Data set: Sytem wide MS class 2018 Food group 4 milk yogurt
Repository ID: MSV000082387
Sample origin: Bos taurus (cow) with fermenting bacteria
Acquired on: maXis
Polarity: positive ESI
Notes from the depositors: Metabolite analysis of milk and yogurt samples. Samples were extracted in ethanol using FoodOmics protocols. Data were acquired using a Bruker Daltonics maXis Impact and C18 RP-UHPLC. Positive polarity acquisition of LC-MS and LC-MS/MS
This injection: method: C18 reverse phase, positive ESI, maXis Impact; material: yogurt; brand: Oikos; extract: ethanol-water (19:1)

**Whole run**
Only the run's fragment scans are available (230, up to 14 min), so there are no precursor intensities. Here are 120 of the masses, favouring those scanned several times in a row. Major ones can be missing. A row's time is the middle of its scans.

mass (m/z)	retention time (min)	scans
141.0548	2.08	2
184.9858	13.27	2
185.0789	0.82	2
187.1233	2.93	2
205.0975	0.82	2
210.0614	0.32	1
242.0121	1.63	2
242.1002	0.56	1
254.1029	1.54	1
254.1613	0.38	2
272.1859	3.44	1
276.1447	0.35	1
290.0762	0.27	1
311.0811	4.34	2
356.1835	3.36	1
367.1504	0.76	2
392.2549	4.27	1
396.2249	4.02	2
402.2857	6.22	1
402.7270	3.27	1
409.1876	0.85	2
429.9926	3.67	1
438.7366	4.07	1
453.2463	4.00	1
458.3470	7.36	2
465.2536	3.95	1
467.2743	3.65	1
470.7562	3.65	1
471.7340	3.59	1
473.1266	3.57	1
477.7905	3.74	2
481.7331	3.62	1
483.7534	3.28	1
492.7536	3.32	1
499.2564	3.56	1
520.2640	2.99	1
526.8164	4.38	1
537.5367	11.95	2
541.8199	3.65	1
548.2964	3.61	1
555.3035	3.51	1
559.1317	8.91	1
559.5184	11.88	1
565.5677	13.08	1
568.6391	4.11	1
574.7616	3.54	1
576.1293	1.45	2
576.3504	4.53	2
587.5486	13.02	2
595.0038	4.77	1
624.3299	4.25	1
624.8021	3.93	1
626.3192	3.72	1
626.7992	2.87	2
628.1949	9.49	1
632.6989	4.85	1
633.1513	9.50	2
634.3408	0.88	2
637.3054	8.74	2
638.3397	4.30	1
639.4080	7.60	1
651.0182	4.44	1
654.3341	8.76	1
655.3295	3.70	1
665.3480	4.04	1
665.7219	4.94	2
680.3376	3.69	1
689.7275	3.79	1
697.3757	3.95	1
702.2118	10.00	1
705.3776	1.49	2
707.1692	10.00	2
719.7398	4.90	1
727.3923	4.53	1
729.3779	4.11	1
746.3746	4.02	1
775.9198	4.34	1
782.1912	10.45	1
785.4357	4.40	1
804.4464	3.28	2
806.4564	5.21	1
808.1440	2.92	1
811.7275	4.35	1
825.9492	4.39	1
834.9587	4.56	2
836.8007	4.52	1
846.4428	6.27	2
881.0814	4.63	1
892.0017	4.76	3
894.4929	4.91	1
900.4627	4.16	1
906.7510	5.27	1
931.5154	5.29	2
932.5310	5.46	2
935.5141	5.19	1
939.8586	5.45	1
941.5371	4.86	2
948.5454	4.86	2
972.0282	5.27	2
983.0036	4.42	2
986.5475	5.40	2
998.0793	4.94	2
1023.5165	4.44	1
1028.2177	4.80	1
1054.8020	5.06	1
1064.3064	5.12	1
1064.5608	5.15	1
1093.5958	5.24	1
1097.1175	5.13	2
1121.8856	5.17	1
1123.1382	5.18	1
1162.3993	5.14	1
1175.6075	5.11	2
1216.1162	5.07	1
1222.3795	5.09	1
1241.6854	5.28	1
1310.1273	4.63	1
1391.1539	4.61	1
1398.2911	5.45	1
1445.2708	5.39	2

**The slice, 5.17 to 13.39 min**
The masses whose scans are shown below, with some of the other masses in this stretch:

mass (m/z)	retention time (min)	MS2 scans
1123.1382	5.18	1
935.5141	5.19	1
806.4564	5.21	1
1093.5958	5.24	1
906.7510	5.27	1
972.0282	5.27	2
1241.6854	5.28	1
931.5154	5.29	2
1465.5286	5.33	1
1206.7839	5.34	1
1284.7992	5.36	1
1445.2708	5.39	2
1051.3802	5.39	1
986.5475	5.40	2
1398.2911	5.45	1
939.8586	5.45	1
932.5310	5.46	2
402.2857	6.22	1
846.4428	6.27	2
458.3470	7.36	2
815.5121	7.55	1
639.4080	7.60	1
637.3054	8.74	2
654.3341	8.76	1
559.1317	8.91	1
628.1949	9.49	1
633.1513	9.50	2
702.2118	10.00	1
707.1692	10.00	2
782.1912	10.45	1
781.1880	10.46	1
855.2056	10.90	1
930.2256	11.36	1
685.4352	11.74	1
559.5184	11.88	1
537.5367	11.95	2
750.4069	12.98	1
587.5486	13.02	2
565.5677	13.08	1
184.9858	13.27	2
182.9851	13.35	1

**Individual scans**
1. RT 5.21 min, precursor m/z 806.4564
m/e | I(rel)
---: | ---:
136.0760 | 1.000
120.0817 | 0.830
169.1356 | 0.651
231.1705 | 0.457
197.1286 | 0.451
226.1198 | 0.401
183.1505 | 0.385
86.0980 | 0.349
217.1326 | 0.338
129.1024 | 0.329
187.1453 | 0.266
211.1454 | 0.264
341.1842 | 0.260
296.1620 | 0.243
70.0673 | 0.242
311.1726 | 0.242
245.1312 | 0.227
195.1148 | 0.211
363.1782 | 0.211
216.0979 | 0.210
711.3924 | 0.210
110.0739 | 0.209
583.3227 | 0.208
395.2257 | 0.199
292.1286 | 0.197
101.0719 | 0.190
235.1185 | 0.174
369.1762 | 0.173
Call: Low-mass fragments fit 120.0817 C8H10N+, 101.0719 C4H9N2O+.

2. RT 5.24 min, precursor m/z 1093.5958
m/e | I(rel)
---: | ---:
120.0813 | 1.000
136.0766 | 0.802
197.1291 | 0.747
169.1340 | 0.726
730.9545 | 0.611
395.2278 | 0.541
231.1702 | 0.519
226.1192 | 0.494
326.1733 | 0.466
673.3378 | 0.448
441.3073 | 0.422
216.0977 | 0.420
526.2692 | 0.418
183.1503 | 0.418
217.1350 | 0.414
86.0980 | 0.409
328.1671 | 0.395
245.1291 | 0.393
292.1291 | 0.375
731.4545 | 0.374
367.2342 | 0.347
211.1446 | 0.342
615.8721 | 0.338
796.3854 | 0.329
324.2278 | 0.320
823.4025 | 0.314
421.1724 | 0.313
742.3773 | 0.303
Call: Low-mass fragments fit 169.1340 C9H17N2O+, 120.0813 C8H10N+.

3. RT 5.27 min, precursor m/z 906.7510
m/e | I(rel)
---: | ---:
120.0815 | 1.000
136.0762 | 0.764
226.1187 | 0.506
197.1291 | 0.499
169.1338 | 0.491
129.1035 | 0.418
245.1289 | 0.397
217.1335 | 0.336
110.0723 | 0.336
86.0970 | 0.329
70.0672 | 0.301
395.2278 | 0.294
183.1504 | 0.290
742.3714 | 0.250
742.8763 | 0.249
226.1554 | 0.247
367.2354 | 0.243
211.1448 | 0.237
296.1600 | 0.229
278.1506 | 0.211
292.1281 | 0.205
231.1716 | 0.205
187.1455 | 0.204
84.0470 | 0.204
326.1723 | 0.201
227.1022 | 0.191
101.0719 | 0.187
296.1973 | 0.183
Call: Low-mass fragments fit 120.0815 C8H10N+, 101.0719 C4H9N2O+, 86.0970 C5H12N+.

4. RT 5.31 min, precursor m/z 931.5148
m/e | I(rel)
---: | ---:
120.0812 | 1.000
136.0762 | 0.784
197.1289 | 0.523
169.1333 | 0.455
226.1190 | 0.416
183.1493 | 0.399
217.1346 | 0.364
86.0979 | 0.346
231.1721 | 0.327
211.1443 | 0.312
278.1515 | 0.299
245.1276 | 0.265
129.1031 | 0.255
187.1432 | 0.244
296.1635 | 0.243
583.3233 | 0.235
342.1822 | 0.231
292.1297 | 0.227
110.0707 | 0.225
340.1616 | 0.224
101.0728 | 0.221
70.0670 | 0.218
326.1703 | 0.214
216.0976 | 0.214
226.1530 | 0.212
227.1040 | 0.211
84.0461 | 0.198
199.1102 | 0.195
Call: Low-mass fragments fit 129.1031 C6H13N2O+, 120.0812 C8H10N+.

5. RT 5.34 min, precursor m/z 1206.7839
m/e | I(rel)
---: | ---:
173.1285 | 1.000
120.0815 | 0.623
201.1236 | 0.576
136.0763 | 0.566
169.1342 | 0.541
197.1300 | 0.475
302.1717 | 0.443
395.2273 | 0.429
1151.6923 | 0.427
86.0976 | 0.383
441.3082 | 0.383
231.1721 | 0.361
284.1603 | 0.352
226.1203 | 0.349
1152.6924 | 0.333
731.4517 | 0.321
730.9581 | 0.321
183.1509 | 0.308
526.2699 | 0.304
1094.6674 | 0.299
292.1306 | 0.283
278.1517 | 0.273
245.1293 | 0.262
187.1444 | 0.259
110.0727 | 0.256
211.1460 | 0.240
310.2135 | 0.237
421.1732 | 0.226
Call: Low-mass fragments fit 169.1342 C9H17N2O+, 120.0815 C8H10N+.

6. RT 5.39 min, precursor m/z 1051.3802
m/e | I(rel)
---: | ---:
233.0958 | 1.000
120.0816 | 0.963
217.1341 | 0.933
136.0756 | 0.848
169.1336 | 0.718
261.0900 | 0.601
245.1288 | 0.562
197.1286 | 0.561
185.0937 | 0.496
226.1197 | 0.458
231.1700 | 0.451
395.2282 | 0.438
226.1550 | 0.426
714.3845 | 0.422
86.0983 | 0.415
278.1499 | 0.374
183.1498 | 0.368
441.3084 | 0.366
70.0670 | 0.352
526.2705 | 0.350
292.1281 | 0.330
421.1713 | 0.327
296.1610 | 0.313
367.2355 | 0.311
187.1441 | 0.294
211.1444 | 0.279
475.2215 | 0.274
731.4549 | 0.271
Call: Low-mass fragments fit 120.0816 C8H10N+.

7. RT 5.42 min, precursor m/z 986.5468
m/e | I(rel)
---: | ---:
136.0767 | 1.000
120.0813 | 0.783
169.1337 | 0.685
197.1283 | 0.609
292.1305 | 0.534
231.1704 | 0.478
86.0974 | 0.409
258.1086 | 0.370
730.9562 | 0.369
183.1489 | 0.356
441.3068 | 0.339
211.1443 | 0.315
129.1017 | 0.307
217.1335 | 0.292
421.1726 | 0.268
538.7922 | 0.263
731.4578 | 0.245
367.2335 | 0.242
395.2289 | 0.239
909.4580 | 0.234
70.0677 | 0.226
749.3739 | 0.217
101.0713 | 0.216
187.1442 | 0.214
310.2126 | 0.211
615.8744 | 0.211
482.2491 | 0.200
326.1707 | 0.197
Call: Low-mass fragments fit 120.0813 C8H10N+, 101.0713 C4H9N2O+, 86.0974 C5H12N+.

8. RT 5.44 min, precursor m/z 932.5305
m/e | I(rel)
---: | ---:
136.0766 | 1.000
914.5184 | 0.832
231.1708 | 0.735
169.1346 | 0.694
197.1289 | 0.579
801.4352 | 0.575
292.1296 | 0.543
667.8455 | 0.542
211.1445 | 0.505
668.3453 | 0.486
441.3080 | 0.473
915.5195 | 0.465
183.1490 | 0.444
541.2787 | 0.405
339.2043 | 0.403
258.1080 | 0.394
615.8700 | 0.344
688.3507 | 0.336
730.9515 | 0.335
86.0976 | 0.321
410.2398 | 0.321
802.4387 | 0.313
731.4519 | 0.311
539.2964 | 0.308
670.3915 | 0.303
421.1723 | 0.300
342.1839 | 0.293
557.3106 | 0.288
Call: Low-mass fragments fit 169.1346 C9H17N2O+.

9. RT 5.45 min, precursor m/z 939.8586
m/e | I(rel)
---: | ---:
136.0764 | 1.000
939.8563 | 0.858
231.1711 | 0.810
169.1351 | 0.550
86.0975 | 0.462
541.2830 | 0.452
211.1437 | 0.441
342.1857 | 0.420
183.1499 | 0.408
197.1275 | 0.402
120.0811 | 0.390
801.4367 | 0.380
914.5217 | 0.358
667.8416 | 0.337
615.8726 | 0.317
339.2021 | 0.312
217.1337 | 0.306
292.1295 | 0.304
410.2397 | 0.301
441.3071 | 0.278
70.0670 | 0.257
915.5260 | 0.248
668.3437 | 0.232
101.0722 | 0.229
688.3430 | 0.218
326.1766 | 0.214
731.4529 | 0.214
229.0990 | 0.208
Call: Low-mass fragments fit 120.0811 C8H10N+, 86.0975 C5H12N+.

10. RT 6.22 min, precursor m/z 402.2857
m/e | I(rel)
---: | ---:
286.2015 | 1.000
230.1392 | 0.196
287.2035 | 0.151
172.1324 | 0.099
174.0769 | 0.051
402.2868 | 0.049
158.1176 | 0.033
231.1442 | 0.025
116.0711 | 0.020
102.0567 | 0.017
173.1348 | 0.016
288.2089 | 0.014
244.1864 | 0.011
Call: [M+H]+ of C21H39NO6; best candidate, uncertain: butyl 3-[bis(3-butoxy-3-oxopropyl)amino]propanoate, CCCCOC(=O)CCN(CCC(=O)OCCCC)CCC(=O)OCCCC.
Ranked candidates for C21H39NO6 [M+H]+: 0.54 butyl 3-[bis(3-butoxy-3-oxopropyl)amino]propanoate, CCCCOC(=O)CCN(CCC(=O)OCCCC)CCC(=O)OCCCC; 0.09 CC(C)COC(=O)CCN(CCC(=O)OCC(C)C)CCC(=O)OCC(C)C; 0.37 none of these
Assigned peaks: 174.0769 = C7H12NO4+; 230.1392 = C11H20NO4+ (C10H20O2 lost); 286.2015 = C15H28NO4+ (C6H12O2 lost); 402.2868 = C21H40NO6+ (precursor)

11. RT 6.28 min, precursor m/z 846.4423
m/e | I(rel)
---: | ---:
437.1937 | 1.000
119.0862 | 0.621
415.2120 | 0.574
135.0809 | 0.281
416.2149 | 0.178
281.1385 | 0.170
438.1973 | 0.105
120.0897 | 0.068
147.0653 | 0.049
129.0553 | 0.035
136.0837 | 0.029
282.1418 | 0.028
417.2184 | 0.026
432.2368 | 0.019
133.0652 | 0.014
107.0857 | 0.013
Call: Low-mass fragments fit 135.0809 C9H11O+, 119.0862 C9H11+.

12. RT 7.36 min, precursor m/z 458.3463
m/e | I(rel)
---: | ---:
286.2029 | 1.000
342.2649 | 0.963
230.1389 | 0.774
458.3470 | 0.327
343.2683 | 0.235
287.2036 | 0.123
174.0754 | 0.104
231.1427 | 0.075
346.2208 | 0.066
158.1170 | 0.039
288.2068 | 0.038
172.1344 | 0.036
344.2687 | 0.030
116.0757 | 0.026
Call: Candidate ion formulas, none certain: C25H48NO6+ 0.22.

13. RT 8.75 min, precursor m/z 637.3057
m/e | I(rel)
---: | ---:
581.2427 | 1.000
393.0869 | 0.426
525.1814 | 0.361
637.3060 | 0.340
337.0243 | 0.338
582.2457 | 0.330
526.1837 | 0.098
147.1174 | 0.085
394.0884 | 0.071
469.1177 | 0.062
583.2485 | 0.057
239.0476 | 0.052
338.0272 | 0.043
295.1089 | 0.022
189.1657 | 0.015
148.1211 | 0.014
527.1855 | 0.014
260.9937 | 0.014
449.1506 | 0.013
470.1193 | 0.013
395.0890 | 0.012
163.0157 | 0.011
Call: Ion formula probably C33H51O8P2+.
Ranked candidates for C33H50O8P2 [M+H]+: 0.47 CC(C)(C)c1ccc(OP2(=O)OCC3(CO2)COP(=O)(Oc2ccc(C(C)(C)C)cc2C(C)(C)C)OC3)c(C(C)(C)C)c1; 0.53 none of these
Assigned peaks: 147.1174 = C11H15+; 239.0476 = C11H12O4P+; 337.0243 = C11H15O8P2+; 393.0869 = C15H23O8P2+; 469.1177 = C21H27O8P2+ (C12H24 lost); 525.1814 = C25H35O8P2+ (C8H16 lost); 581.2427 = C29H43O8P2+ (C4H8 lost); 637.3060 = C33H51O8P2+ (precursor)

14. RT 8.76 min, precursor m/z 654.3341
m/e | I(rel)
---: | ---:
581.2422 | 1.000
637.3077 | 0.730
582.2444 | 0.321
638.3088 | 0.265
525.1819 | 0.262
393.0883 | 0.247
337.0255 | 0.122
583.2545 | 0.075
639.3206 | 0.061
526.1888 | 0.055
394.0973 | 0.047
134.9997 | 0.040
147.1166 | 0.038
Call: Ion formula probably C33H54NO8P2+. The call may need more than this one scan.
Ranked candidates for C33H50O8P2 [M+NH4]+: 0.30 CC(C)(C)c1ccc(OP2(=O)OCC3(CO2)COP(=O)(Oc2ccc(C(C)(C)C)cc2C(C)(C)C)OC3)c(C(C)(C)C)c1; 0.70 none of these
Assigned peaks: 393.0883 = C15H23O8P2+; 394.0973 = C18H22NO5P2+; 525.1819 = C25H35O8P2+ (C8H19N lost); 581.2422 = C29H43O8P2+ (C4H11N lost); 637.3077 = C33H51O8P2+ (NH3 lost)

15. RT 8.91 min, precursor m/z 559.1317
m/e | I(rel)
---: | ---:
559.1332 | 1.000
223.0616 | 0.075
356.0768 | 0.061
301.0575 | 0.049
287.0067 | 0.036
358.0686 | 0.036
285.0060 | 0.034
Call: Likely siloxane background ion. This scan alone may not settle the call.

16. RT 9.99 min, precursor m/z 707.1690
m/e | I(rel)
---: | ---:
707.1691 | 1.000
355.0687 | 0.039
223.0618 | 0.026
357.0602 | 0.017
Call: Likely siloxane background ion. This scan alone may not settle the call.

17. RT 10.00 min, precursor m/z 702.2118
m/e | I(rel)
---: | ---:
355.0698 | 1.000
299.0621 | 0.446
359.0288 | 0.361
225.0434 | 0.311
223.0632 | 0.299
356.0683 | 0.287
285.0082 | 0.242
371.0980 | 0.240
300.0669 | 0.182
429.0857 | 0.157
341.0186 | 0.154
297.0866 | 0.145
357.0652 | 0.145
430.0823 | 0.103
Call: Likely siloxane background ion.

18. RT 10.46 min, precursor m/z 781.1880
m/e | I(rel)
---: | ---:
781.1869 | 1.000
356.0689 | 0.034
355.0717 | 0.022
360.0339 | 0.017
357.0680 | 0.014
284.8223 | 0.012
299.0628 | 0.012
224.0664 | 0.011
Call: Likely siloxane background ion. This scan alone may not settle the call.

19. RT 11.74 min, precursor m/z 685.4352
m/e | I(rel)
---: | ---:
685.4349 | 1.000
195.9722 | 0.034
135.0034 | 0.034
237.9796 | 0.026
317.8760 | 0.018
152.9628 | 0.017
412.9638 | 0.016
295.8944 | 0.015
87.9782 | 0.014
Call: Composition C42H63NaO4P+; not identified further. This ion alone may not settle the call.

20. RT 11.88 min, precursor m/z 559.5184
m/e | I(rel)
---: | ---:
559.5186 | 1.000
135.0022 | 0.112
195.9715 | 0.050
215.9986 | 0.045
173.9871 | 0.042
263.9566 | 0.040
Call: Composition C34H68N2NaO2+; not identified further. This ion alone may not settle the call.

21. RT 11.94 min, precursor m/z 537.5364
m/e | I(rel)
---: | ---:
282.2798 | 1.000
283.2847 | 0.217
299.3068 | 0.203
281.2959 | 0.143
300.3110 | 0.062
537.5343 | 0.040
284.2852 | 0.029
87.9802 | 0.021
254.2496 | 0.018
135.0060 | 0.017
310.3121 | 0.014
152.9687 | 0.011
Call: [M+H]+ of C34H68N2O2; a weak lead is N-[2-(hexadecanoylamino)ethyl]hexadecanamide, CCCCCCCCCCCCCCCC(=O)NCCNC(=O)CCCCCCCCCCCCCCC or something close to it. Class: Fatty Acyls.
Assigned peaks: 281.2959 = C18H37N2+; 282.2798 = C18H36NO+; 299.3068 = C18H39N2O+; 537.5343 = C34H69N2O2+ (precursor)

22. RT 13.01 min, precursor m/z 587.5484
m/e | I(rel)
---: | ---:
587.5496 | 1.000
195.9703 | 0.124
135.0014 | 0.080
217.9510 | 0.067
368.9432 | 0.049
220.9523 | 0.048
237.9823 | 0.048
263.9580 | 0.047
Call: Composition C36H72N2NaO2+; not identified further. This ion alone may not settle the call.

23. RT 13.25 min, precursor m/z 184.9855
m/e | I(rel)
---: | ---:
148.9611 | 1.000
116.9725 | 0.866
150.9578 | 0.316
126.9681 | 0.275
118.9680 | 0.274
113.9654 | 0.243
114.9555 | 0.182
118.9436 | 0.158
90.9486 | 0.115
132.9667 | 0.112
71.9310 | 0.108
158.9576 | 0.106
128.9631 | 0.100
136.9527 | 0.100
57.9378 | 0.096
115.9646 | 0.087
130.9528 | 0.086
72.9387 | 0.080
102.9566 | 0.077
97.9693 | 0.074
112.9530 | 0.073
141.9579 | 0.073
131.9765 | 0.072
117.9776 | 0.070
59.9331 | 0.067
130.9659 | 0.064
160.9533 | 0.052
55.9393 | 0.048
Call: Likely inorganic or metal-containing ion.

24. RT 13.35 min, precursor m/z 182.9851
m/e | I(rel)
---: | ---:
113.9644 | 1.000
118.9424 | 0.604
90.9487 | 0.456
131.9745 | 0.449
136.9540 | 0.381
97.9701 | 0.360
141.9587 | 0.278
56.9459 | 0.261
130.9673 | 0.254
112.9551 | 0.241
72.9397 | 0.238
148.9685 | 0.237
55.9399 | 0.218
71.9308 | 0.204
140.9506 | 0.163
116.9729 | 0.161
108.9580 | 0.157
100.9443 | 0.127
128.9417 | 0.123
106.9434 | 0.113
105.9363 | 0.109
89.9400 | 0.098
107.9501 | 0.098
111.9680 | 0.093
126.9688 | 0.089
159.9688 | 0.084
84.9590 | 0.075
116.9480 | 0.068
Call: Likely inorganic or metal-containing ion.

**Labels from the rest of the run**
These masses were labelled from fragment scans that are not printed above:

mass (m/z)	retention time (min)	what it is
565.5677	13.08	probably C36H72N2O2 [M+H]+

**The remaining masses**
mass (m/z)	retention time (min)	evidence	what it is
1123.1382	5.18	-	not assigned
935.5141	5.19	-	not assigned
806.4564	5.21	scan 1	not assigned
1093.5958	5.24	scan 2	not assigned
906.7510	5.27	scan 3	not assigned
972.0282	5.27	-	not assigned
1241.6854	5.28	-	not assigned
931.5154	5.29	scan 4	not assigned
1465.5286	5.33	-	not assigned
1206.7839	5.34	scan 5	not assigned
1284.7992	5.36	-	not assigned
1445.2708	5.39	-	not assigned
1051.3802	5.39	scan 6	not assigned
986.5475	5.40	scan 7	not assigned
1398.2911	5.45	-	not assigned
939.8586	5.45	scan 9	not assigned
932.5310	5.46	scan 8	not assigned
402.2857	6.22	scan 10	tentatively butyl 3-[bis(3-butoxy-3-oxopropyl)amino]propanoate, C21H39NO6 [M+H]+, usually a lab contaminant
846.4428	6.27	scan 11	not assigned
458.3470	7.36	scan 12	not assigned
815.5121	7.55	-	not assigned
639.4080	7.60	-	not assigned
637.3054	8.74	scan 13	tentatively C33H51O8P2+
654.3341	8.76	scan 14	tentatively C33H54NO8P2+
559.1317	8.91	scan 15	probably a siloxane background ion
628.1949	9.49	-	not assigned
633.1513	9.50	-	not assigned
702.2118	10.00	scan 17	probably a siloxane background ion
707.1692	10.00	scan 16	probably a siloxane background ion
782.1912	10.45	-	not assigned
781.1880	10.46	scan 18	probably a siloxane background ion
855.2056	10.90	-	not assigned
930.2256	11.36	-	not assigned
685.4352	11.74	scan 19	probably C42H63NaO4P+
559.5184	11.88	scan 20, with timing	probably [M+Na]+ of the molecule that gives 537.5367 (tentatively N-[2-(hexadecanoylamino)ethyl]hexadecanamide or an isomer), usually a lab contaminant
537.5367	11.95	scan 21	tentatively N-[2-(hexadecanoylamino)ethyl]hexadecanamide or an isomer, C34H68N2O2 [M+H]+, usually a lab contaminant
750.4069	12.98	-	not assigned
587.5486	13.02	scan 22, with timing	probably [M+Na]+ of the molecule that gives 565.5677 (C36H72N2O2)
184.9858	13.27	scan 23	probably an inorganic or metal-containing ion
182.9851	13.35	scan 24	probably an inorganic or metal-containing ion

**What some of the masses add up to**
- At 11.95 min, 2 masses probably come from one molecule, tentatively N-[2-(hexadecanoylamino)ethyl]hexadecanamide or an isomer (C34H68N2O2), usually a lab contaminant: 537.5367 [M+H]+ and 559.5184 [M+Na]+.
- At 13.08 min, 2 masses probably come from one molecule, C36H72N2O2: 565.5677 [M+H]+ and 587.5486 [M+Na]+.